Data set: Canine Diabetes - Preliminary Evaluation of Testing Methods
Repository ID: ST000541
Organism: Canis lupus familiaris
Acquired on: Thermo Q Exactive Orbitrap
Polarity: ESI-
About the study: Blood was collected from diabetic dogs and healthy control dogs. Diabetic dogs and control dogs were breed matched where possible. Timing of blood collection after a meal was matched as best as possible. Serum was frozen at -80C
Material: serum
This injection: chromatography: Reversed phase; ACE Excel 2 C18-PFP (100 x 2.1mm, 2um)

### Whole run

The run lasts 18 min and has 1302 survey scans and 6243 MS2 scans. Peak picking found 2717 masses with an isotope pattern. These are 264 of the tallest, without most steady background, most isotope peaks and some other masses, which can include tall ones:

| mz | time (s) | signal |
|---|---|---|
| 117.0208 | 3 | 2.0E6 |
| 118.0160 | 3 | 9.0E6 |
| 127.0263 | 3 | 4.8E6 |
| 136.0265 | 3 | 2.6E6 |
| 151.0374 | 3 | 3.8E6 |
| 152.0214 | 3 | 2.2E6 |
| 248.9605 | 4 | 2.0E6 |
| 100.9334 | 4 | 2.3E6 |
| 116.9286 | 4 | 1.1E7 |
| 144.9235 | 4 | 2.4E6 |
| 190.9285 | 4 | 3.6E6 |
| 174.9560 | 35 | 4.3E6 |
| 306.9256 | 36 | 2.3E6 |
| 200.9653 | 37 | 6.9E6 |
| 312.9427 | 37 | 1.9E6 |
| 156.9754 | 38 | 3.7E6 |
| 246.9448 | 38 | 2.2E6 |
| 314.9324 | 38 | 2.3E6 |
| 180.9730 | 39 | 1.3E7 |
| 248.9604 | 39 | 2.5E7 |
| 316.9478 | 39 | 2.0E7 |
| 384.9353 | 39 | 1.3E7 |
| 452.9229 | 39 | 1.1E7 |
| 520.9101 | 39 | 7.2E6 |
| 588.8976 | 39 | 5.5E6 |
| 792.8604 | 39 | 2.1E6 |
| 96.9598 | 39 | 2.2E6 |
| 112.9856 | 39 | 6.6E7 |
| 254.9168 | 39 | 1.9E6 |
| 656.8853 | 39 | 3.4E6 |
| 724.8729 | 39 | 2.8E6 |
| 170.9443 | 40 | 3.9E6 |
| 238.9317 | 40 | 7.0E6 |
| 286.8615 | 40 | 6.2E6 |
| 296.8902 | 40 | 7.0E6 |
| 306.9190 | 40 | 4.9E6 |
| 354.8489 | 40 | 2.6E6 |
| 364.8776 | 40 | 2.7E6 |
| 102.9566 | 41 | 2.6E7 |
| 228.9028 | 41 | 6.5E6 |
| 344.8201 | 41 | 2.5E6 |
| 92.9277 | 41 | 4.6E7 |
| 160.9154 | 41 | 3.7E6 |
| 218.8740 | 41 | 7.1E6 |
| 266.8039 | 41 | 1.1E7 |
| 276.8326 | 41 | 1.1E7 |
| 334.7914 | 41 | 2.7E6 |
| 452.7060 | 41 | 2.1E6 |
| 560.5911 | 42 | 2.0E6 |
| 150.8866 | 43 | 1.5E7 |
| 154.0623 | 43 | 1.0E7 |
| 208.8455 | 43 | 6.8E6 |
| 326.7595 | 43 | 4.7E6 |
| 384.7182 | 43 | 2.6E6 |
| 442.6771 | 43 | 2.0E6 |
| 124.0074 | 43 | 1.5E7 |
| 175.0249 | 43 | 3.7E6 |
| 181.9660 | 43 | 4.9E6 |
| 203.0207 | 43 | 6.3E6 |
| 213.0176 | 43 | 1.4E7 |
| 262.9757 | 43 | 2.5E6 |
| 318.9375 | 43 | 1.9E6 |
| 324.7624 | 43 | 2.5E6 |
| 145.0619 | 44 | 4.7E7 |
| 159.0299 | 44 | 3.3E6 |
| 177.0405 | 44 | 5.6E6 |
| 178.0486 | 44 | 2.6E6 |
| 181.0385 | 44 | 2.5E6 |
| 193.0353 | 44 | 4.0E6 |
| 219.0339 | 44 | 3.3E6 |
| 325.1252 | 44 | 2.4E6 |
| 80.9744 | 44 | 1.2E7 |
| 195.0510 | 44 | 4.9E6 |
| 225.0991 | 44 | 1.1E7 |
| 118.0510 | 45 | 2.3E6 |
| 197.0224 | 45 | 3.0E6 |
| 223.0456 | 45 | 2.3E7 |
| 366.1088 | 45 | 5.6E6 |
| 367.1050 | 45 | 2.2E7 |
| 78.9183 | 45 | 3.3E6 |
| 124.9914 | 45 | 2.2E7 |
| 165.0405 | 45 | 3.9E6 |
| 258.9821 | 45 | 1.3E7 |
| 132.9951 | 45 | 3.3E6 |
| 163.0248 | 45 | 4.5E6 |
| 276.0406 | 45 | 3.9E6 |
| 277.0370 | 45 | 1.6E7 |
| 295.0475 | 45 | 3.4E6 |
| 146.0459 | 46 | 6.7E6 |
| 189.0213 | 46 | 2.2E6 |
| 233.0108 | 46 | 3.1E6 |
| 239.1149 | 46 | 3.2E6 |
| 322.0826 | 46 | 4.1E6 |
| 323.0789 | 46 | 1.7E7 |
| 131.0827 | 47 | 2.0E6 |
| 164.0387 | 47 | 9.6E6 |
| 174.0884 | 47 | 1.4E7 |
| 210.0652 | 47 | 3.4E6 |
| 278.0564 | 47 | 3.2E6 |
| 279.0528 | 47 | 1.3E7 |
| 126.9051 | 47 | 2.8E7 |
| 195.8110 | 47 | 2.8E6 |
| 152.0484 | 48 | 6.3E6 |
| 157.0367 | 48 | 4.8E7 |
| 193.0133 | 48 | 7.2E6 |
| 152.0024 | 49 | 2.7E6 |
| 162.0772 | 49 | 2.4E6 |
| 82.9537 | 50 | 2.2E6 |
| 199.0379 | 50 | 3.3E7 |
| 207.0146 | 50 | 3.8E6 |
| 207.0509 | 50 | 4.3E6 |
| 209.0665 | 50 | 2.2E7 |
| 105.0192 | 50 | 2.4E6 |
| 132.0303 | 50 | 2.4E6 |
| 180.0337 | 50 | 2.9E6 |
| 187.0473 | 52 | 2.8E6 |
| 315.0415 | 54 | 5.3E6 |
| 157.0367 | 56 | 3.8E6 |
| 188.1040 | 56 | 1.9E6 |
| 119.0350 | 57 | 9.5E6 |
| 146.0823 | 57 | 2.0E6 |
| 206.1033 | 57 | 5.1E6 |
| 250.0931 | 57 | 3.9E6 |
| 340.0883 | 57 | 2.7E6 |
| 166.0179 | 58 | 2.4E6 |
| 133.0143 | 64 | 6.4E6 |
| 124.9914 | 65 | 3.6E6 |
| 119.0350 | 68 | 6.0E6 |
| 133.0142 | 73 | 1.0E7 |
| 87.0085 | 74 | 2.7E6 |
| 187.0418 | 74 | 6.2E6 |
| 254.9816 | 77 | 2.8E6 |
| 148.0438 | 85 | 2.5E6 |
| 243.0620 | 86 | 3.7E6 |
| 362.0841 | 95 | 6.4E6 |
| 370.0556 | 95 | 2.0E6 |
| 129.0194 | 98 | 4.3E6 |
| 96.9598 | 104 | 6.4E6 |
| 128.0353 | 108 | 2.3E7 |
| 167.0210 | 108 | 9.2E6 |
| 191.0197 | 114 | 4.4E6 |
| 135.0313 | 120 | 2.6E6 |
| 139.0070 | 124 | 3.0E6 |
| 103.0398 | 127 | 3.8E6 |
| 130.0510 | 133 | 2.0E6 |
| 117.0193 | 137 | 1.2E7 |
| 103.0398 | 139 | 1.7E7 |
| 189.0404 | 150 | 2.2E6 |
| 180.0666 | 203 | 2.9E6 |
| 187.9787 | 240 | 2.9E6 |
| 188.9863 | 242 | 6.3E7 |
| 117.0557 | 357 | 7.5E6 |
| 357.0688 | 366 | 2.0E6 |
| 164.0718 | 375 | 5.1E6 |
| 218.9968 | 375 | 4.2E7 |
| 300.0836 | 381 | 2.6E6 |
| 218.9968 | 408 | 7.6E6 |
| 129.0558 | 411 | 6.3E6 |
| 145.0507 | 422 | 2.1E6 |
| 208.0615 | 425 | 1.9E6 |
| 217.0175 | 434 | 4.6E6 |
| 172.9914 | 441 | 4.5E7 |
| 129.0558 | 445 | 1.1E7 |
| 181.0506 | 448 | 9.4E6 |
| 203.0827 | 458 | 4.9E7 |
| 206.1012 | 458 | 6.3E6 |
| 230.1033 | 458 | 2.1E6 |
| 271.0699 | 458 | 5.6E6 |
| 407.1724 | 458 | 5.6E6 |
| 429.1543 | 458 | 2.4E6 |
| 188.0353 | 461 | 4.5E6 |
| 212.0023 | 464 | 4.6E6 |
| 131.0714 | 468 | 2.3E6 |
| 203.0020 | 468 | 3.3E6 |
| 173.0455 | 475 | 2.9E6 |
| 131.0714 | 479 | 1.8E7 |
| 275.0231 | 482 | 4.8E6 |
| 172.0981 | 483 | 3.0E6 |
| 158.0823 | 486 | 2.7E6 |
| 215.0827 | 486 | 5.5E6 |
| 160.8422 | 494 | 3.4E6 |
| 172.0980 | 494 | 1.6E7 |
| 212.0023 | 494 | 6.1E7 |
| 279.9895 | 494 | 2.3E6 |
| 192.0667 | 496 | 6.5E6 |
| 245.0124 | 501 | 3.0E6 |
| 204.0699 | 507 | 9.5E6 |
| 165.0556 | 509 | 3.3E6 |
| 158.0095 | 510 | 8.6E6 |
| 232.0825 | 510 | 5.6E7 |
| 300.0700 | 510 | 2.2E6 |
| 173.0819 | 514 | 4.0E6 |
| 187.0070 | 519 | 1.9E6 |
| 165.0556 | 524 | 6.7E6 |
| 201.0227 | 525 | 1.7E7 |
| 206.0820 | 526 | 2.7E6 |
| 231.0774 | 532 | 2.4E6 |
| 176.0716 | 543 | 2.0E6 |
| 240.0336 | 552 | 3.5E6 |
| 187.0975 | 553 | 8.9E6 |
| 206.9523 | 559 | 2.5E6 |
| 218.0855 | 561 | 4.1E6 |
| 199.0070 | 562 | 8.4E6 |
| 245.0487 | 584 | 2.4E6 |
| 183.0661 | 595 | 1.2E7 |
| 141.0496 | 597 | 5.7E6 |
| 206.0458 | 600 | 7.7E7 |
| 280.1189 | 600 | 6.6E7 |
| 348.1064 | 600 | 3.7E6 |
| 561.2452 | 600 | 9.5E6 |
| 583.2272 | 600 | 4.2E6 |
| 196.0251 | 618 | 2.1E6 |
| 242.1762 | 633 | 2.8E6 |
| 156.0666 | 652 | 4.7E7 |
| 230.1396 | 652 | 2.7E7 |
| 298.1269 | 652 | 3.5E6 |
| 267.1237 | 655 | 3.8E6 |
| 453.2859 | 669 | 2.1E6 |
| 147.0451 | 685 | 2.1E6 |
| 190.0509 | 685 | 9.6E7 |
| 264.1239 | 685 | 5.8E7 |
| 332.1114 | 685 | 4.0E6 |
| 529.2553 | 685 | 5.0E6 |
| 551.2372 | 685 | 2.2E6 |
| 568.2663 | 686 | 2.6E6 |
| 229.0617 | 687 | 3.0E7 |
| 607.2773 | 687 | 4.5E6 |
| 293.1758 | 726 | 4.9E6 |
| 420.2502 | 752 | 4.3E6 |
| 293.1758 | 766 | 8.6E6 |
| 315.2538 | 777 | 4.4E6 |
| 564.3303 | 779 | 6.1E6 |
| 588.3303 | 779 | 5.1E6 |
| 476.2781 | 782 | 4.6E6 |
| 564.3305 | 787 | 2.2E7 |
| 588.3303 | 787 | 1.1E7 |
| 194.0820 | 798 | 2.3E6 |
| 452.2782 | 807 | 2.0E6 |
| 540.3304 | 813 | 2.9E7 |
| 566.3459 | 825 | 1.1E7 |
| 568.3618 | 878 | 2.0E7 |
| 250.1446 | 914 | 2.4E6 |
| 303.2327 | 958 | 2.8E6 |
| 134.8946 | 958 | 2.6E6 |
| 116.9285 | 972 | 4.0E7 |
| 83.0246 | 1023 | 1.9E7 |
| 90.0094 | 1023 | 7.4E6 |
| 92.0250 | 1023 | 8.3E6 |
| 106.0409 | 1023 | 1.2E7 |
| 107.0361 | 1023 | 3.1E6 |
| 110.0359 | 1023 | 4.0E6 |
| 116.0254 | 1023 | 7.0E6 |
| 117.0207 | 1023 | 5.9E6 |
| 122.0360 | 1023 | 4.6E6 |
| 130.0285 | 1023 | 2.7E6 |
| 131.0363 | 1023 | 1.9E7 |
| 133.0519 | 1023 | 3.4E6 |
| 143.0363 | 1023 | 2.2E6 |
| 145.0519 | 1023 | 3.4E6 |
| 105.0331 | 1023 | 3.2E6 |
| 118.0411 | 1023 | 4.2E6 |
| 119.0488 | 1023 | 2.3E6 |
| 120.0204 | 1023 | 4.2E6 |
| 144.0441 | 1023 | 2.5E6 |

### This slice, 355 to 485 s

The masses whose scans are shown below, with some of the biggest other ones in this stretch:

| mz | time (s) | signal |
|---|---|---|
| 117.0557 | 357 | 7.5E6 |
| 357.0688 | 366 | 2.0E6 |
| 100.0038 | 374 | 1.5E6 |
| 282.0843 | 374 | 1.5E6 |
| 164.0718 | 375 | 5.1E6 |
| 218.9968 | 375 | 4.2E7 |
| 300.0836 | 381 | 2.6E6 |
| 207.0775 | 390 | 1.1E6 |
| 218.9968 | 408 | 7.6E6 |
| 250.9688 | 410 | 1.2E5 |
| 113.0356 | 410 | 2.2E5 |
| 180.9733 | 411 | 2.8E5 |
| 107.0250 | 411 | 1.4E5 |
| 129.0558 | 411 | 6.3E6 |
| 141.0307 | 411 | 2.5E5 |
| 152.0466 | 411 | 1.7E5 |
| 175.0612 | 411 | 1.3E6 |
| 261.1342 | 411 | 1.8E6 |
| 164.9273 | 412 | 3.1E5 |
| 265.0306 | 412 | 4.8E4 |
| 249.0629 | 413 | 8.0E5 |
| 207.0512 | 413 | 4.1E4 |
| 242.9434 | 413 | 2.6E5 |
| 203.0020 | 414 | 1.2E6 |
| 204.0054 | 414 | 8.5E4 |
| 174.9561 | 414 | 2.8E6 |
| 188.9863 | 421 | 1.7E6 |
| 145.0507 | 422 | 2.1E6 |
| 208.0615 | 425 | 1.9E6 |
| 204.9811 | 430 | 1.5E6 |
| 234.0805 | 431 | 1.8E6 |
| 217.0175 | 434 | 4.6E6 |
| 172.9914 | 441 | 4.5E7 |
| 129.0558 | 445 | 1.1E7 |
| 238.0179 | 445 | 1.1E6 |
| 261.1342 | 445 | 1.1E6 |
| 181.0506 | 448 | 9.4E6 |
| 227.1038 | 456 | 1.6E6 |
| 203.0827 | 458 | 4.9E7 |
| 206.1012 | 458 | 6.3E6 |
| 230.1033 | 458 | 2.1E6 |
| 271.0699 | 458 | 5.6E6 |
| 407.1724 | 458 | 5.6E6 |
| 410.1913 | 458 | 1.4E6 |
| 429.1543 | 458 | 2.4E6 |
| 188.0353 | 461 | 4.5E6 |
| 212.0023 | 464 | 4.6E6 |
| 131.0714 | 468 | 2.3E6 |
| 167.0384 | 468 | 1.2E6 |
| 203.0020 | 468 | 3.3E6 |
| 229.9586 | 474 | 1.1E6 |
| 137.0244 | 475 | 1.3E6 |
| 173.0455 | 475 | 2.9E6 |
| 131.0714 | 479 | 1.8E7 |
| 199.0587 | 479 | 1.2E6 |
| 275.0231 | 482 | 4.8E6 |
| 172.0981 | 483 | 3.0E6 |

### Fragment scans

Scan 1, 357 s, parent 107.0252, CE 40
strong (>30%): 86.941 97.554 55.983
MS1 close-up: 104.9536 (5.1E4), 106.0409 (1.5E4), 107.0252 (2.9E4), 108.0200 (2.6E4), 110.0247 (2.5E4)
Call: The ion is C5H3N2O-. This scan alone may not settle the call. Some main peaks are unassigned, so the spectrum may be mixed.

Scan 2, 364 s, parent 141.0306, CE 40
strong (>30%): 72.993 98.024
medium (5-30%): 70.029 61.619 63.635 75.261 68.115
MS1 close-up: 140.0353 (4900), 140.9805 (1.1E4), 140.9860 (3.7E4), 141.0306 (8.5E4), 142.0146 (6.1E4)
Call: Mass differences fit HNCO to 98.024. Peaks explained: 98.024 C4H4NO2-, 72.993 C2HO3-, 70.029 C3H4NO-. The ion is C5H5N2O3-. Confidence 1.00.

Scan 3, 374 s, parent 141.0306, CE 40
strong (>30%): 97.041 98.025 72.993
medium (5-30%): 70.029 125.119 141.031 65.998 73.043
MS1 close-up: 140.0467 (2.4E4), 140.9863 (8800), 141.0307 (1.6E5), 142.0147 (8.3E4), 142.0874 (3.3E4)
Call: Peaks explained: 98.025 C4H4NO2-, 97.041 C4H5N2O-, 72.993 C2HO3-, 70.029 C3H4NO-, 65.998 C3NO-. The ion is C5H5N2O3-. Confidence 1.00.

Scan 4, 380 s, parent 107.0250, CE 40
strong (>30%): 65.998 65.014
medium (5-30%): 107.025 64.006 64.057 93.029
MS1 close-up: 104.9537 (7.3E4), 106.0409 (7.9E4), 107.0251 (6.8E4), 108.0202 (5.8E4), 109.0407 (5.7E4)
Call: Assigned product ions: 65.998 C3NO-, 65.014 C3HN2-. Likely formula C5H4N2O ([M-H]-, ion C5H3N2O-). Confidence 0.97.
Candidates for C5H4N2O [M-H]-, with the chance of each: 2-(1-hydroxyethylidene)propanedinitrile, CC(O)=C(C#N)C#N 10%; 5-Methylisoxazole-3-carbonitrile, Cc1cc(C#N)no1 4%; 5-methyl-1,2-oxazole-4-carbonitrile, Cc1oncc1C#N 4%; 3-oxopentanedinitrile, N#CCC(=O)CC#N 3%; other 79%

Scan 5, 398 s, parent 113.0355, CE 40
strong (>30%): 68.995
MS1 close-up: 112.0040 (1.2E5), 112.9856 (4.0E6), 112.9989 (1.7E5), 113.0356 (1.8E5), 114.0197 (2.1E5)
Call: Likely formula C4H6N2O2 ([M-H]-, ion C4H5N2O2-). Some main peaks are unassigned, so the spectrum may be mixed. The spectrum may be mixed.

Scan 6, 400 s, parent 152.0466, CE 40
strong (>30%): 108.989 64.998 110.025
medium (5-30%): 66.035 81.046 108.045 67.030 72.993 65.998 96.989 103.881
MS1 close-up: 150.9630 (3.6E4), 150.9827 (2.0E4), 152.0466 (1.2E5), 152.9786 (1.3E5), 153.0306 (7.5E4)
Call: Peaks explained: 110.025 C5H4NO2-, 81.046 C4H5N2-, 67.030 C3H3N2-, 66.035 C4H4N-. Ion formula probably C6H6N3O2-. Some main peaks are unassigned, so the spectrum may be mixed.

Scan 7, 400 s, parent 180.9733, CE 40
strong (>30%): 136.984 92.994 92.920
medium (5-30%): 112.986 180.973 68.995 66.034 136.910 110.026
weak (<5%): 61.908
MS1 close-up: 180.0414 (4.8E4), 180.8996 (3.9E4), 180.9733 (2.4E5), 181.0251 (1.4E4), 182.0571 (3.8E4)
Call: Reads as inorganic or metal-containing ion. Confidence 0.80.

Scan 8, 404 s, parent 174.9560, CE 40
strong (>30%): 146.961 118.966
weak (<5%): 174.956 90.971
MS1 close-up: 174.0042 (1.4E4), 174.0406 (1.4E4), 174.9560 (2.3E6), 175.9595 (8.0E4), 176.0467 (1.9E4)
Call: Probably not a sample metabolite as such: calcium adduct ion, CaC3H3O6-. Confidence 0.89.

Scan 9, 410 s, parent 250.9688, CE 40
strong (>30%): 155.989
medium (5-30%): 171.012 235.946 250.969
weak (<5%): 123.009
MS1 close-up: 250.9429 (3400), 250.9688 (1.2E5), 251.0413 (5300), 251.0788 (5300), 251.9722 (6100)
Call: Likely formula C7H8O6S2 ([M-H]-, ion C7H7O6S2-). Confidence 0.99.

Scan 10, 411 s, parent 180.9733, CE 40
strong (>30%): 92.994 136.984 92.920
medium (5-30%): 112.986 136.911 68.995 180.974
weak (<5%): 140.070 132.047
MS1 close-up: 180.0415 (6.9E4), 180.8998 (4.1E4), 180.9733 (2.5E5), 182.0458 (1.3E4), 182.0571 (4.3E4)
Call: Reads as inorganic or metal-containing ion. Confidence 0.80.

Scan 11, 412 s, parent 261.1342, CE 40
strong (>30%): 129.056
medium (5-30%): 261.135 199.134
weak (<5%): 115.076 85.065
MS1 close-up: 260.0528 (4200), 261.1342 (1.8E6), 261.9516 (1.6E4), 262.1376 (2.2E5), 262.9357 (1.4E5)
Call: Fragment formulas: 199.134 C11H19O3-, 129.056 C6H9O3-, 115.076 C6H11O2-, 85.065 C5H9O-. Likely formula C12H22O6 ([M-H]-, ion C12H21O6-). Confidence 0.99. Class: Fatty Acyls.
Candidates for C12H22O6 [M-H]-, with the chance of each: 2,3-dihydroxy-2,3-bis(2-methylpropyl)butanedioic acid, CC(C)CC(O)(C(=O)O)C(O)(CC(C)C)C(=O)O 11%; 2,3-dibutyl-2,3-dihydroxybutanedioic acid, CCCCC(O)(C(=O)O)C(O)(CCCC)C(=O)O 11%; 2,3-di(butan-2-yl)-2,3-dihydroxybutanedioic acid, CCC(C)C(O)(C(=O)O)C(O)(C(=O)O)C(C)CC 4%; other 74%

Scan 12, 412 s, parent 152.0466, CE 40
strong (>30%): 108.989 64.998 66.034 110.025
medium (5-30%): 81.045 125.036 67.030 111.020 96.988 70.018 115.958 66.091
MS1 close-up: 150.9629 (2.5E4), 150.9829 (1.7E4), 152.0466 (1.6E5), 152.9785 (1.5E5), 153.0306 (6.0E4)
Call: Fragment formulas: 110.025 C5H4NO2-, 66.034 C4H4N-. Ion formula probably C6H6N3O2-. Some main peaks are unassigned, so the spectrum may be mixed.

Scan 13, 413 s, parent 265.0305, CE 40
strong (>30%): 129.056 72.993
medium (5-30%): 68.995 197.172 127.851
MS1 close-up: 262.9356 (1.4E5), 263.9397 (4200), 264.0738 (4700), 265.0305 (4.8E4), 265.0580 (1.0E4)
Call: Tentative formulas, best first: C9H14O5PS-, score 0.16.

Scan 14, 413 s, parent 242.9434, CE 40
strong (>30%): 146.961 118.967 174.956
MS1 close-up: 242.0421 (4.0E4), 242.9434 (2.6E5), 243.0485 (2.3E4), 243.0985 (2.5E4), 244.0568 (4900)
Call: Reads as inorganic or metal-containing ion. Confidence 0.80.

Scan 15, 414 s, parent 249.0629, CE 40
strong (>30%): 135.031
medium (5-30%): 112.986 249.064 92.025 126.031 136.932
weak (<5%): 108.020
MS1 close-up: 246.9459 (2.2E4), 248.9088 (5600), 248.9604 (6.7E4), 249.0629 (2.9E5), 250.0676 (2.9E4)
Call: Assigned product ions: 135.031 C5H3N4O-, 126.031 C4H4N3O2-, 108.020 C4H2N3O-, 92.025 C4H2N3-. Likely formula C10H10N4O4 ([M-H]-, ion C10H9N4O4-). Confidence 0.96.

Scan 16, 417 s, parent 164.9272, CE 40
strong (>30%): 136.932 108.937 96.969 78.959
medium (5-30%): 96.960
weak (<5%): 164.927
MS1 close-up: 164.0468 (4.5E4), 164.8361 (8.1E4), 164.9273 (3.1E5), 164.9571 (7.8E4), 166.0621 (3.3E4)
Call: Reads as inorganic or metal-containing ion. Confidence 0.80.

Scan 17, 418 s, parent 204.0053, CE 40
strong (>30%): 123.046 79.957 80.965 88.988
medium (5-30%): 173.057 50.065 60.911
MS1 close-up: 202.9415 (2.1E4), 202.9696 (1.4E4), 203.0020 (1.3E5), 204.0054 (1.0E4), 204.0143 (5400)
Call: Likely formula C7H8O5S ([M-H]-, ion C7H7O5S-). Confidence 0.88. Class: Organic sulfuric acids and derivatives. The selected precursor is its M+1 isotope peak. The spectrum may be mixed.

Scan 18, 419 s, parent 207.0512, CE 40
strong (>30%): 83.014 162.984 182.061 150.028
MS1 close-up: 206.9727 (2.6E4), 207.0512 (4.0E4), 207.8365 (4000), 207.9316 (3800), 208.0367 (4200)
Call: Ion formula probably C7H11O7-. Some main peaks are unassigned, so the spectrum may be mixed.

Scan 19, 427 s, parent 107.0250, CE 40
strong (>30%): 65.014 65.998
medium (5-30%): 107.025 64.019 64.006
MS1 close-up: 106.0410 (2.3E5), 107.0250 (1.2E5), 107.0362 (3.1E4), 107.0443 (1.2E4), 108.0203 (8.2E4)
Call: Peaks explained: 65.998 C3NO-, 65.014 C3HN2-. Likely formula C5H4N2O ([M-H]-, ion C5H3N2O-). Confidence 0.96.
Candidates for C5H4N2O [M-H]-, with the chance of each: 2-(1-hydroxyethylidene)propanedinitrile, CC(O)=C(C#N)C#N 6%; 5-methyl-1,2-oxazole-4-carbonitrile, Cc1oncc1C#N 4%; other 90%

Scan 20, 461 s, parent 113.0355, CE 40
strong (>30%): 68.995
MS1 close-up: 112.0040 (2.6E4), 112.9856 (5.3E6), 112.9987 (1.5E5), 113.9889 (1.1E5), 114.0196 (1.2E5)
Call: Likely formula C4H6N2O2 ([M-H]-, ion C4H5N2O2-). Some main peaks are unassigned, so the spectrum may be mixed. The spectrum may be mixed.

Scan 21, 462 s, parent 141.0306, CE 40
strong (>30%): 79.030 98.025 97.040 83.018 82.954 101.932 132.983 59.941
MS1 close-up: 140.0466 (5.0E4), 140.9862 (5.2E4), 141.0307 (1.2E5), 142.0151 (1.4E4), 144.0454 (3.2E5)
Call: Mass differences fit HNCO to 98.025, CO2 to 97.040. Peaks explained: 98.025 C4H4NO2-, 97.040 C4H5N2O-, 79.030 C4H3N2-. The ion is C5H5N2O3-. Some main peaks are unassigned, so the spectrum may be mixed.

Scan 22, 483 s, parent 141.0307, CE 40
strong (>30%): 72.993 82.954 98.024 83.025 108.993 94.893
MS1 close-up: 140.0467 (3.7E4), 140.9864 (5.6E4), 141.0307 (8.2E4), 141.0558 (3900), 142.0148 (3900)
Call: Mass differences fit HNCO to 98.024. Assigned ions: 98.024 C4H4NO2-, 83.025 C3H3N2O-, 72.993 C2HO3-. Ion formula probably C5H5N2O3-. Confidence 0.71. The spectrum may be mixed.

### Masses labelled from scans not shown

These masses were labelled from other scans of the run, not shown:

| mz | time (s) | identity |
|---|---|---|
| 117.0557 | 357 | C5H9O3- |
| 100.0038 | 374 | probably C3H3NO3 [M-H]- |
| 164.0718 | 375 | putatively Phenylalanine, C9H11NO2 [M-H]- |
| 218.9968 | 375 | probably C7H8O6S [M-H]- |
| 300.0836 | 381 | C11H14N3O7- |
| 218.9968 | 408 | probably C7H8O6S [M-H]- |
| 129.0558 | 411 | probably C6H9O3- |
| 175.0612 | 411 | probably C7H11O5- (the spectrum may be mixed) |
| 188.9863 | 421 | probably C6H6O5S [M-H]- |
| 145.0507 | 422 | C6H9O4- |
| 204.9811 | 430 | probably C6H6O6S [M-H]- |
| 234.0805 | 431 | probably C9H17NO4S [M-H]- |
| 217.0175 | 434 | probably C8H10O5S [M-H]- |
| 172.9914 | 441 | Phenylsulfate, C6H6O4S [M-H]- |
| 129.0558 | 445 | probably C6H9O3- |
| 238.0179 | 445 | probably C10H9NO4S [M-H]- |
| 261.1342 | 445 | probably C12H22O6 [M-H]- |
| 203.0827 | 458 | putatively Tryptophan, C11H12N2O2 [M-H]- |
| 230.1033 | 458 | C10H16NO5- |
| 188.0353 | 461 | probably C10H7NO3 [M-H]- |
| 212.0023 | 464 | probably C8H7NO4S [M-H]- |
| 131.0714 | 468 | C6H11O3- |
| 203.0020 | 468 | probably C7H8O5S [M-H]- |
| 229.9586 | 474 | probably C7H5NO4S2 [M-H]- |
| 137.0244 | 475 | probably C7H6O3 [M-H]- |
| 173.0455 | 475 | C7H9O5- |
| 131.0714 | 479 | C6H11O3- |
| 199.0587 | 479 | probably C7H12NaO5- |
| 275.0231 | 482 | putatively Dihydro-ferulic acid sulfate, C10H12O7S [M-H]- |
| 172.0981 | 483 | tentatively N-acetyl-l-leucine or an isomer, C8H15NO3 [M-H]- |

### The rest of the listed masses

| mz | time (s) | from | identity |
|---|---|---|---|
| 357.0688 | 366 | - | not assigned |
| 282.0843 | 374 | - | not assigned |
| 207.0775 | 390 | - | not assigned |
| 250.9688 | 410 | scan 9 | probably C7H8O6S2 [M-H]- |
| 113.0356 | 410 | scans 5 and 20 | probably C4H6N2O2 [M-H]- (the spectrum may be mixed) |
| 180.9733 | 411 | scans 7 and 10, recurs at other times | probably an inorganic or metal-containing ion (perhaps background, or a peak's tail) |
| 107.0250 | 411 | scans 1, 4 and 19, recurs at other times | probably C5H4N2O [M-H]- (perhaps background, or a peak's tail) |
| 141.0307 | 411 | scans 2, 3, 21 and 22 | C5H5N2O3- |
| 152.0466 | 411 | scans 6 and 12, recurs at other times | tentatively C6H6N3O2- (the spectrum may be mixed) (perhaps background, or a peak's tail) |
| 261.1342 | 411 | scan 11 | probably C12H22O6 [M-H]- |
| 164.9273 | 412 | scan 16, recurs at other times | probably an inorganic or metal-containing ion (perhaps background, or a peak's tail) |
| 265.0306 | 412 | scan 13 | not assigned |
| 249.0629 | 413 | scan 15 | probably C10H10N4O4 [M-H]- |
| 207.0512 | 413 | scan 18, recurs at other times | tentatively C7H11O7- (the spectrum may be mixed) (perhaps background, or a peak's tail) |
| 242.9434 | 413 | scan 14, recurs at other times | probably an inorganic or metal-containing ion (perhaps background, or a peak's tail) |
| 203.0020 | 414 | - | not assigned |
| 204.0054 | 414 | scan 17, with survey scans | probably an isotope peak of 203.0020 |
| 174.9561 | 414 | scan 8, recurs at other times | probably a calcium adduct ion (perhaps background, or a peak's tail) |
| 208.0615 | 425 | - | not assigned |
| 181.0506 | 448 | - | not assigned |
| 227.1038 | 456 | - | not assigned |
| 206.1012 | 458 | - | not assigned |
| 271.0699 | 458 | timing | probably [M-H+HCOONa]- of the molecule that gives 203.0827 (putatively Tryptophan) |
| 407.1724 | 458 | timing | probably [2M-H]- of the molecule that gives 203.0827 (putatively Tryptophan) |
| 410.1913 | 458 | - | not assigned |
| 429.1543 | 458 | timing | probably [2M+Na-2H]- of the molecule that gives 203.0827 (putatively Tryptophan) |
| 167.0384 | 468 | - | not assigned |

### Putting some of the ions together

- At 458 s, 4 masses probably come from one molecule, putatively Tryptophan (C11H12N2O2): 203.0827 [M-H]-, 271.0699 [M-H+HCOONa]-, 407.1724 [2M-H]- and 429.1543 [2M+Na-2H]-.